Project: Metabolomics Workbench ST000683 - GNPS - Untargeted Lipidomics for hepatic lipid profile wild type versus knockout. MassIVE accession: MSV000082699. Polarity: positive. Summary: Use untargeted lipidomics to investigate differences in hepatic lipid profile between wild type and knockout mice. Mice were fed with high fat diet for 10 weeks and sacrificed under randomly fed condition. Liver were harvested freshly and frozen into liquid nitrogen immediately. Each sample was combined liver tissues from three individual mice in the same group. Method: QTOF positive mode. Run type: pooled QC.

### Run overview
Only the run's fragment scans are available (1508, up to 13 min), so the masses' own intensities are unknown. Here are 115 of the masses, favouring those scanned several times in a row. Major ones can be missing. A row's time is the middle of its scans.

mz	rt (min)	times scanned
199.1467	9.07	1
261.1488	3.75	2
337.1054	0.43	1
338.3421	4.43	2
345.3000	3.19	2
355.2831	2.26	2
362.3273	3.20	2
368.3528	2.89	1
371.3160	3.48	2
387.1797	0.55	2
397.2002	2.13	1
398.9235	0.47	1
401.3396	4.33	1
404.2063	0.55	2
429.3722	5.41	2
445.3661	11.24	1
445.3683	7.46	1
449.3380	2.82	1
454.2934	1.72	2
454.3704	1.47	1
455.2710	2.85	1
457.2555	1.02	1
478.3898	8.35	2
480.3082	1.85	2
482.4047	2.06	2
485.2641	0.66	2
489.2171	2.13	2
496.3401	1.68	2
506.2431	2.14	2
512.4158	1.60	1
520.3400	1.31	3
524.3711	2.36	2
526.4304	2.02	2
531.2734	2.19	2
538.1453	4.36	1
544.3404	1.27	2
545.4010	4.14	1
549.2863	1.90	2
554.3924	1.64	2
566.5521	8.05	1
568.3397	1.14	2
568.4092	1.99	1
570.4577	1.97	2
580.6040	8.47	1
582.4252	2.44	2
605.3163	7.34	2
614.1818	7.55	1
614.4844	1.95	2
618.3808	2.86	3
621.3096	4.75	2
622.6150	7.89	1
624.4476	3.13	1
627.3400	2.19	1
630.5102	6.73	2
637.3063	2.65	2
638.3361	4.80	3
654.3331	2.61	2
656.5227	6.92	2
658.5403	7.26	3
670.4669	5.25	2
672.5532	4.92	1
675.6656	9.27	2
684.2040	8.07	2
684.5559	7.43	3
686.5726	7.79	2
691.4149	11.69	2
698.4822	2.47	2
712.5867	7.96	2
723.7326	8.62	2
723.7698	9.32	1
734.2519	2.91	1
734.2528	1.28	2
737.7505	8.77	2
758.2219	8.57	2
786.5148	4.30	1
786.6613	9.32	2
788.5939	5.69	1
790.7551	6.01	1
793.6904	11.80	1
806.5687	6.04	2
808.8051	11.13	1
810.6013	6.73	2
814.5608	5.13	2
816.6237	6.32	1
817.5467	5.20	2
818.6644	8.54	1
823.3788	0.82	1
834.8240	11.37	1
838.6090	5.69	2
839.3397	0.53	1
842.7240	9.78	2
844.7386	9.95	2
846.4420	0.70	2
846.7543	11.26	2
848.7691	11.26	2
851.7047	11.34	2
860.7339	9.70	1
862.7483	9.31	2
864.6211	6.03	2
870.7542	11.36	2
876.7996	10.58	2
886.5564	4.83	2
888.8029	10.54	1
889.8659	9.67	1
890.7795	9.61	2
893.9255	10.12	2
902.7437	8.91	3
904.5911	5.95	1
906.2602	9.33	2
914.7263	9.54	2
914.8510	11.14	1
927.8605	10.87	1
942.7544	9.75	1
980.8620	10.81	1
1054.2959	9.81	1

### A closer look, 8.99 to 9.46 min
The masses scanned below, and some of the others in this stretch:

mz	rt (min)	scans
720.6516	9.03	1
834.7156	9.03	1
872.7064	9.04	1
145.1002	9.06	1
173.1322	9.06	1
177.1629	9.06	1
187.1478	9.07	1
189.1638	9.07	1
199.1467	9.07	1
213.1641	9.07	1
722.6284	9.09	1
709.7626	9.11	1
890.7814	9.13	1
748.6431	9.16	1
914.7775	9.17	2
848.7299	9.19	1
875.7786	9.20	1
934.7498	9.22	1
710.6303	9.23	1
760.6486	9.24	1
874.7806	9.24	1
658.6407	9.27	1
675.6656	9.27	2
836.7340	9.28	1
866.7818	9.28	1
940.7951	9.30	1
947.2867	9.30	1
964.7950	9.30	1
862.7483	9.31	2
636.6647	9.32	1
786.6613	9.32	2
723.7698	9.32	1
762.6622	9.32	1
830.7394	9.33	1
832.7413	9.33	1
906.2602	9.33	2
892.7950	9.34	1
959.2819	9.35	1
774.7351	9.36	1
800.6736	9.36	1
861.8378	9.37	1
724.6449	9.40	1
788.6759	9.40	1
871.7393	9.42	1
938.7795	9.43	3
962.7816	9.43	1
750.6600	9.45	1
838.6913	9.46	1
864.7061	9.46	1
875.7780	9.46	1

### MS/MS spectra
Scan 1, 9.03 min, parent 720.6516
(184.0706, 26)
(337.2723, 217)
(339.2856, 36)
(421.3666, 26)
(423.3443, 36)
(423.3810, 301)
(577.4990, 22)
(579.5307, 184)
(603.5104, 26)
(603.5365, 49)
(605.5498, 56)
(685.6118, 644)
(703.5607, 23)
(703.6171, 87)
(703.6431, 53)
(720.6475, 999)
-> Lipid: DG 18:2_24:1 (C45H82O5, [M+NH4]+).
Peak formulas, by exact mass:
- 720.6475: C45H86NO5+ precursor
- 685.6118: C45H81O4+ (loss of H2O + NH3)
- 605.5498: C39H73O4+ (loss of C6H13NO)
- 603.5365: C39H71O4+ (loss of C6H15NO)
- 423.3810: C27H51O3+
- 423.3443: C26H47O4+
- 337.2723: C21H37O3+

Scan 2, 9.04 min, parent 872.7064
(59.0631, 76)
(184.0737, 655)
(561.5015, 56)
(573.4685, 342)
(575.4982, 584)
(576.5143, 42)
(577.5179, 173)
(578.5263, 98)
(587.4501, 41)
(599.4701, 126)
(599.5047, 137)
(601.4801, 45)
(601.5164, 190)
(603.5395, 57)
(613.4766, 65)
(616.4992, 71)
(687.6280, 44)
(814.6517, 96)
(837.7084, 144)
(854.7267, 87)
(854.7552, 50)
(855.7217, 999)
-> PC 42:1, C50H98NO8P, [M+H]+; phosphatidylcholine by its class-specific fragments. Sum composition; the individual chains are not resolved.
Peak formulas, by exact mass:
- 687.6280: C45H83O4+
- 613.4766: C32H70O8P+
- 578.5263: C33H73NO4P+
- 577.5179: C37H69O4+
- 576.5143: C33H71NO4P+
- 573.4685: C33H66O5P+
- 561.5015: C33H70O4P+
- 184.0737: C5H15NO4P+

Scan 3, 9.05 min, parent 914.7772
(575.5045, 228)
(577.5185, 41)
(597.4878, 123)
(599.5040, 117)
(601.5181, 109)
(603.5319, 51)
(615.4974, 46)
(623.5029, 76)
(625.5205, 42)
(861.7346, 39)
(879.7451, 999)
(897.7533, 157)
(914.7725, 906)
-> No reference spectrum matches. No confident formula. Neutral losses: NH3 to 897.7533, H2O + NH3 to 879.7451.

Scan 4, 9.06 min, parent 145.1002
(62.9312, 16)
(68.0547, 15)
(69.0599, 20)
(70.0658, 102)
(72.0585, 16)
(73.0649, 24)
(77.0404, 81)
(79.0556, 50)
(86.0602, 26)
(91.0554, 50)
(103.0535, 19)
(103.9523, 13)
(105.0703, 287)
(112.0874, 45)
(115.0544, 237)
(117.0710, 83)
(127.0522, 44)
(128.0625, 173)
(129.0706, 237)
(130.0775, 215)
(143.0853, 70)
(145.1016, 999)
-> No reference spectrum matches. No confident formula. By mass alone: 143.0853 C11H11+, 129.0706 C10H9+, 115.0544 C9H7+, 105.0703 C8H9+.

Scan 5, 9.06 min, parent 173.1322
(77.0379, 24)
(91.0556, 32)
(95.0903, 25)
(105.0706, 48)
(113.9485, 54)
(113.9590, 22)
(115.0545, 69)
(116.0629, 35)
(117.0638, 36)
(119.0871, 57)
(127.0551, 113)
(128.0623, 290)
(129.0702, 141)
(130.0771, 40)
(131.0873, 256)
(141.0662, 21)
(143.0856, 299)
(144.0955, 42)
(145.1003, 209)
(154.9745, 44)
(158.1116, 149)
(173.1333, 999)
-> Ion formula C13H17+; adduct and structure open.

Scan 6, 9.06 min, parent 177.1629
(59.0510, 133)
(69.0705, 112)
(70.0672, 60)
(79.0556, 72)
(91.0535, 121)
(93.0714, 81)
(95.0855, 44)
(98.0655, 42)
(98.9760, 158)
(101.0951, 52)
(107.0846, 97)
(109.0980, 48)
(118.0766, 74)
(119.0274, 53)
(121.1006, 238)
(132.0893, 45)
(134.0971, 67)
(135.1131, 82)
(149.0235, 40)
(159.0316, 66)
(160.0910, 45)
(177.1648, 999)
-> Tentative composition C13H21+. A better scan would help confirm this.

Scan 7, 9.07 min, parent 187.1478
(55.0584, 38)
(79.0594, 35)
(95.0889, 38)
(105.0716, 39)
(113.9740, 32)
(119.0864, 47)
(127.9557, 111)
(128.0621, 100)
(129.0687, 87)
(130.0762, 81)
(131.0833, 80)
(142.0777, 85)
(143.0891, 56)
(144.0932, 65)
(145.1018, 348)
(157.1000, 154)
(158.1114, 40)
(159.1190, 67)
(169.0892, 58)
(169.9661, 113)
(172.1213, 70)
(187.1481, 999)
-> Tentative composition C14H19+. This spectrum alone may not be enough to confirm it.

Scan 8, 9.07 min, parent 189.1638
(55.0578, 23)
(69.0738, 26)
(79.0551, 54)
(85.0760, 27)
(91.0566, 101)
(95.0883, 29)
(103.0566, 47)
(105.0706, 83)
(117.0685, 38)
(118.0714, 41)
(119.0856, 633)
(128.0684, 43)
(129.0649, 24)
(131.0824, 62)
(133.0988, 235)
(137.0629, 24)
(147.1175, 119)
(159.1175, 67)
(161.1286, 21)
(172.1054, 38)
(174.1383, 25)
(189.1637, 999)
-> Ion formula C14H21+; adduct and structure open. A better scan would help confirm this.
Peak formulas, by exact mass:
- 189.1637: C14H21+ precursor
- 159.1175: C12H15+ (loss of C2H6)
- 147.1175: C11H15+ (loss of C3H6)
- 119.0856: C9H11+ (loss of C5H10)
- 105.0706: C8H9+ (loss of C6H12)
- 79.0551: C6H7+ (loss of C8H14)

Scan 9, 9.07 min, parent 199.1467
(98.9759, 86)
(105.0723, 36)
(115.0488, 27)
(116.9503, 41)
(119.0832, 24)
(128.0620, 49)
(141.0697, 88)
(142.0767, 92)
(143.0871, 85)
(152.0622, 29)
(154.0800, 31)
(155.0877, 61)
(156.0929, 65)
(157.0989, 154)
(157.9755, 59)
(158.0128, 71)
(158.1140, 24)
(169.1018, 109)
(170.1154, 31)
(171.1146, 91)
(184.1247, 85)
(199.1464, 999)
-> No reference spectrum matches. No confident formula. Neutral losses: C2H4 to 171.1146, C3H6 to 157.0989. By mass alone: 141.0697 C11H9+.

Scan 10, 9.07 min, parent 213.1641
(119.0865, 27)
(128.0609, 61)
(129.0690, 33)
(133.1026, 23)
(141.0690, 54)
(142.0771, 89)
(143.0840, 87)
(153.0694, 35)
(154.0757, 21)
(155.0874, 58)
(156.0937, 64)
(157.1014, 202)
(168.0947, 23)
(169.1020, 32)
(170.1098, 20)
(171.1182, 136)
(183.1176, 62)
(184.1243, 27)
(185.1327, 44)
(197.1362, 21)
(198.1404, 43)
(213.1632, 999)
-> Ion formula C16H21+; adduct and structure open.
Peak formulas, by exact mass:
- 213.1632: C16H21+ precursor
- 198.1404: C15H18+•
- 185.1327: C14H17+ (loss of C2H4)
- 184.1243: C14H16+•
- 183.1176: C14H15+ (loss of C2H6)
- 169.1020: C13H13+ (loss of C3H8)
- 157.1014: C12H13+ (loss of C4H8)
- 156.0937: C12H12+•
- 142.0771: C11H10+•
- 141.0690: C11H9+ (loss of C5H12)
- 129.0690: C10H9+ (loss of C6H12)
- 119.0865: C9H11+ (loss of C7H10)

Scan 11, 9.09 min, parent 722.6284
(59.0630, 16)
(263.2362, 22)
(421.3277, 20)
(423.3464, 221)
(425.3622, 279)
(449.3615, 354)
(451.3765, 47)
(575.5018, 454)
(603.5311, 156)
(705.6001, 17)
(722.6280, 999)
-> [M+NH4]+ of TG 41:2, C44H80O6 (rule-based lipid annotation). Sum composition; the individual chains are not resolved.
Peak formulas, by exact mass:
- 722.6280: C44H84NO6+ precursor
- 603.5311: C39H71O4+ (loss of C5H13NO2)
- 575.5018: C37H67O4+ (loss of C7H17NO2)
- 451.3765: C28H51O4+
- 449.3615: C28H49O4+
- 425.3622: C26H49O4+
- 423.3464: C26H47O4+
- 263.2362: C18H31O+

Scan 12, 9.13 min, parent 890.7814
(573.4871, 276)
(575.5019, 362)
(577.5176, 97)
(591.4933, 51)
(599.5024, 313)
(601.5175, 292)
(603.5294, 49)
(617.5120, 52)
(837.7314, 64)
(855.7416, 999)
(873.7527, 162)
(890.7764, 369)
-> C55H104NO7+; most likely C55H100O7 as [M+NH4]+. No structure assigned. Class: Glycerolipids.
Peak formulas, by exact mass:
- 890.7764: C55H104NO7+ precursor
- 873.7527: C55H101O7+ (loss of NH3)
- 855.7416: C55H99O6+ (loss of H2O + NH3)
- 837.7314: C55H97O5+ (loss of 2 H2O + NH3)
- 617.5120: C39H69O5+
- 601.5175: C39H69O4+
- 577.5176: C37H69O4+
- 575.5019: C37H67O4+
- 573.4871: C37H65O4+

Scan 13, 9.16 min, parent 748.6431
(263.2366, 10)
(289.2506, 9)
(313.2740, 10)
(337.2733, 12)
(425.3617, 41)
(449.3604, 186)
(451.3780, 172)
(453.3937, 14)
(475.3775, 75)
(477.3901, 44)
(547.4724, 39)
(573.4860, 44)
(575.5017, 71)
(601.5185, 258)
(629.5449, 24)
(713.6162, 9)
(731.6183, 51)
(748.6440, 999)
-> triacylglycerol; TG 43:3; C46H82O6; [M+NH4]+.
Peak formulas, by exact mass:
- 748.6440: C46H86NO6+ precursor
- 731.6183: C46H83O6+ (loss of NH3)
- 601.5185: C39H69O4+ (loss of C7H17NO2)
- 575.5017: C37H67O4+ (loss of C9H19NO2)
- 573.4860: C37H65O4+ (loss of C9H21NO2)
- 547.4724: C35H63O4+
- 475.3775: C30H51O4+
- 453.3937: C28H53O4+
- 451.3780: C28H51O4+
- 449.3604: C28H49O4+
- 425.3617: C26H49O4+
- 337.2733: C21H37O3+

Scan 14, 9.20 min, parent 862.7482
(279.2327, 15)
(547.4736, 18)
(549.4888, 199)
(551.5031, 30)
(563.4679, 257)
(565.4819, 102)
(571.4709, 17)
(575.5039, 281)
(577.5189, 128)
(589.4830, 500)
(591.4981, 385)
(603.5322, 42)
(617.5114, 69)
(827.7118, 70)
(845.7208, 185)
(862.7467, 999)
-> C53H100NO7+; most likely C53H96O7 as [M+NH4]+. No structure assigned. Class: Glycerolipids.
Peak formulas, by exact mass:
- 862.7467: C53H100NO7+ precursor
- 845.7208: C53H97O7+ (loss of NH3)
- 827.7118: C53H95O6+ (loss of H2O + NH3)
- 617.5114: C39H69O5+
- 603.5322: C39H71O4+
- 591.4981: C37H67O5+
- 589.4830: C37H65O5+
- 577.5189: C37H69O4+
- 575.5039: C37H67O4+
- 565.4819: C35H65O5+
- 563.4679: C35H63O5+
- 551.5031: C35H67O4+
- 549.4888: C35H65O4+

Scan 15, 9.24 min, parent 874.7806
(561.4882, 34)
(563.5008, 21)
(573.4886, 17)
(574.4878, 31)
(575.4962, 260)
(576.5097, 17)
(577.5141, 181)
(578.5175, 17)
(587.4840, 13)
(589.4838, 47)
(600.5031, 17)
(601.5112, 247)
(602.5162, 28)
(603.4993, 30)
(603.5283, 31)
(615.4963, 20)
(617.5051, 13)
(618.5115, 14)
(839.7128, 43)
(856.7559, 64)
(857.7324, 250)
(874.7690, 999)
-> Ion formula C55H104NO6+; adduct and structure open.

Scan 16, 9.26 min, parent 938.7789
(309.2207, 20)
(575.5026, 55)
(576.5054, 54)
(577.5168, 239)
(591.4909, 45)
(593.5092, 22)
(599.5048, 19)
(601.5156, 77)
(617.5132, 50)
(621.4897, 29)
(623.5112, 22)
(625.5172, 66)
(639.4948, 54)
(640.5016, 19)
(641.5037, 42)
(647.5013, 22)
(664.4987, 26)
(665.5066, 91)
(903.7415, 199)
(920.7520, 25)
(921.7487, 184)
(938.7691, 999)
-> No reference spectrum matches. No confident formula. Neutral losses: NH3 to 921.7487, H2O + NH3 to 903.7415.

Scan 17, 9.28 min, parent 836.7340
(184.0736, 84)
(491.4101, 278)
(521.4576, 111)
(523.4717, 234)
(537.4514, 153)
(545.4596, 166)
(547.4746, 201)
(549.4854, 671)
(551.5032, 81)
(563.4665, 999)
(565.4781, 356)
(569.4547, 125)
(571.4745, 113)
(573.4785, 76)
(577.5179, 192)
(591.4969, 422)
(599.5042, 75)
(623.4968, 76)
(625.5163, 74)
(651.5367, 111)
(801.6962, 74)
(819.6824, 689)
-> Tentative composition C51H98NO7+.
Peak formulas, by exact mass:
- 801.6962: C51H93O6+ (loss of H2O + NH3)
- 591.4969: C37H67O5+
- 577.5179: C37H69O4+
- 563.4665: C35H63O5+
- 551.5032: C35H67O4+
- 549.4854: C35H65O4+
- 547.4746: C35H63O4+
- 537.4514: C33H61O5+
- 523.4717: C33H63O4+
- 521.4576: C33H61O4+
- 491.4101: C31H55O4+

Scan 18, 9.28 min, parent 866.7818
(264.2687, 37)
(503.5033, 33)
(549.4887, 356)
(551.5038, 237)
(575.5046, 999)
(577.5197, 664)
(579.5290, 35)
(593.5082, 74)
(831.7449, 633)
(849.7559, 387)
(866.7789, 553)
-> Ion formula C53H104NO7+; adduct and structure open.
Peak formulas, by exact mass:
- 866.7789: C53H104NO7+ precursor
- 849.7559: C53H101O7+ (loss of NH3)
- 831.7449: C53H99O6+ (loss of H2O + NH3)
- 577.5197: C37H69O4+
- 551.5038: C35H67O4+
- 549.4887: C35H65O4+

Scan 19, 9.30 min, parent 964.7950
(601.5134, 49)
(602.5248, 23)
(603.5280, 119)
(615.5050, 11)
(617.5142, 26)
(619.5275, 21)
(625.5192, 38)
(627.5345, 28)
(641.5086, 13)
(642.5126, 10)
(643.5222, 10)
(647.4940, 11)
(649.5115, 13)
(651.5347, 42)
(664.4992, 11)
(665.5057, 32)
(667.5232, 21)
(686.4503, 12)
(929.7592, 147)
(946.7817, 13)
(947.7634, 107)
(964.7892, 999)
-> Tentative composition C61H106NO7+.
Peak formulas, by exact mass:
- 964.7892: C61H106NO7+ precursor
- 946.7817: C61H104NO6+ (loss of H2O)
- 929.7592: C61H101O6+ (loss of H2O + NH3)
- 665.5057: C42H67NO5+•
- 651.5347: C43H71O4+
- 642.5126: C40H68NO5+
- 627.5345: C41H71O4+
- 625.5192: C41H69O4+
- 619.5275: C39H71O5+
- 617.5142: C39H69O5+
- 602.5248: C39H70O4+•

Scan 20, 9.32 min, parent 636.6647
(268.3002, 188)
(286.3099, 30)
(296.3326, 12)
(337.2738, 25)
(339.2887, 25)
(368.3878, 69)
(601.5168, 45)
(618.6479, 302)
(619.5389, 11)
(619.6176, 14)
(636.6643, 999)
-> Ion formula C42H86NO2+; adduct and structure open. A better scan would help confirm this.

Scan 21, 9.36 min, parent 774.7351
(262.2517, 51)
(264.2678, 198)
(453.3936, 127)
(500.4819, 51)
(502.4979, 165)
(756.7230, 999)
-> C50H96NO4+; most likely C50H95NO4 as [M+H]+. No structure assigned.
Peak formulas, by exact mass:
- 756.7230: C50H94NO3+ (loss of H2O)
- 502.4979: C34H64NO+
- 500.4819: C34H62NO+
- 453.3936: C28H53O4+
- 264.2678: C18H34N+
- 262.2517: C18H32N+
Candidates for C50H95NO4 [M+H]+, with the chance of each:
- CCCCCCC=CCCCCCCCC(=O)OCC(NC(=O)CCCCCCCCCCCCCCC)C(O)C=CCCCCCCCCCCCCC (in silico) 0.04
- CCCCCCCCC=CCCCCCCCC(=O)NC(COC(=O)CCCCCCCCCCCCC)C(O)C=CCCCCCCCCCCCCC (in silico) 0.04
- not listed 0.92

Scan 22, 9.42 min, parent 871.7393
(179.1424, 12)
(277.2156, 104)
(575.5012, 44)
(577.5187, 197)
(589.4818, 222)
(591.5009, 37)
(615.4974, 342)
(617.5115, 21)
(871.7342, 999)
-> Tentative composition C55H99O7+.
Peak formulas, by exact mass:
- 871.7342: C55H99O7+ precursor
- 617.5115: C39H69O5+
- 615.4974: C39H67O5+
- 591.5009: C37H67O5+
- 589.4818: C37H65O5+
- 577.5187: C37H69O4+
- 575.5012: C37H67O4+
- 277.2156: C18H29O2+

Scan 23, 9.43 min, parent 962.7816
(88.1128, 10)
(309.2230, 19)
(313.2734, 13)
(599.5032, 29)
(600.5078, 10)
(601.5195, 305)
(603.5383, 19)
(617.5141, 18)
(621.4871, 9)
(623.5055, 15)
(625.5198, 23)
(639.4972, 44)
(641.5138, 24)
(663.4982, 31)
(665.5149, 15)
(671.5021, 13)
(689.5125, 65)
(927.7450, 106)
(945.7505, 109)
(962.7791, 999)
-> Tentative composition C61H104NO7+.
Peak formulas, by exact mass:
- 962.7791: C61H104NO7+ precursor
- 945.7505: C61H101O7+ (loss of NH3)
- 927.7450: C61H99O6+ (loss of H2O + NH3)
- 689.5125: C45H69O5+
- 665.5149: C43H69O5+
- 663.4982: C43H67O5+
- 641.5138: C41H69O5+
- 639.4972: C41H67O5+
- 625.5198: C41H69O4+
- 623.5055: C41H67O4+
- 617.5141: C39H69O5+
- 601.5195: C39H69O4+
- 599.5032: C39H67O4+
- 313.2734: C19H37O3+
- 309.2230: C22H29O+

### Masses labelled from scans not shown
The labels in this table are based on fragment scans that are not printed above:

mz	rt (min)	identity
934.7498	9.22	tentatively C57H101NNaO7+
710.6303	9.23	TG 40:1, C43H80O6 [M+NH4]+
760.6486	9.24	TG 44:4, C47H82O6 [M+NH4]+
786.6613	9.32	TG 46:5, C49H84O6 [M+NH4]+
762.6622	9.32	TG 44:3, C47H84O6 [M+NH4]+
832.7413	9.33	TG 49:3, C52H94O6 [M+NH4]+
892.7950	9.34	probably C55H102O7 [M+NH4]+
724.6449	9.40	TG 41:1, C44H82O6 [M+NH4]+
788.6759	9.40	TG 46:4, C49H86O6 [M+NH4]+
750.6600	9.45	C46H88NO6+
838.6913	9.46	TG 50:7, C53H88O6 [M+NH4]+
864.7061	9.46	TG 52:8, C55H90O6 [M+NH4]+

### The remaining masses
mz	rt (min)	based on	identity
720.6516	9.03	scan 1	DG 18:2_24:1, C45H82O5 [M+NH4]+
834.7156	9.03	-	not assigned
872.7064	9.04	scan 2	PC 42:1, C50H98NO8P [M+H]+
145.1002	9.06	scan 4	not assigned
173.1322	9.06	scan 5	probably C13H17+
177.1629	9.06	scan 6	tentatively C13H21+
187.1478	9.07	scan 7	tentatively C14H19+
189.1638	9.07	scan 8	probably C14H21+
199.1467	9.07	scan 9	not assigned
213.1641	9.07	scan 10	C16H21+
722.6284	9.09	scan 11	TG 41:2, C44H80O6 [M+NH4]+
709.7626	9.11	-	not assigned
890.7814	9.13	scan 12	probably C55H100O7 [M+NH4]+
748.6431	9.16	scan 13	TG 43:3, C46H82O6 [M+NH4]+
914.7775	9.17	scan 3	not assigned
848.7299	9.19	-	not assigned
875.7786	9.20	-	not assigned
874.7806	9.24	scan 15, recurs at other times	probably C55H104NO6+ (perhaps background, or a peak's tail)
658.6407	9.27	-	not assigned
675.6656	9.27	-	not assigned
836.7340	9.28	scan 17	tentatively C51H98NO7+
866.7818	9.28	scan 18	C53H104NO7+
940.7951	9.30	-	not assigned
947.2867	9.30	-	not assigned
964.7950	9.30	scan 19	tentatively C61H106NO7+
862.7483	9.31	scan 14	probably C53H96O7 [M+NH4]+
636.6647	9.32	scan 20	probably C42H86NO2+
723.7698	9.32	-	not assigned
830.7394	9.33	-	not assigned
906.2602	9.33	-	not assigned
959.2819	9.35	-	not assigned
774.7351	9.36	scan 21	probably C50H95NO4 [M+H]+
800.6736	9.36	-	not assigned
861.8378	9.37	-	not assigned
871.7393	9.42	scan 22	tentatively C55H99O7+
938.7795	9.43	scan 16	not assigned
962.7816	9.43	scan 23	tentatively C61H104NO7+
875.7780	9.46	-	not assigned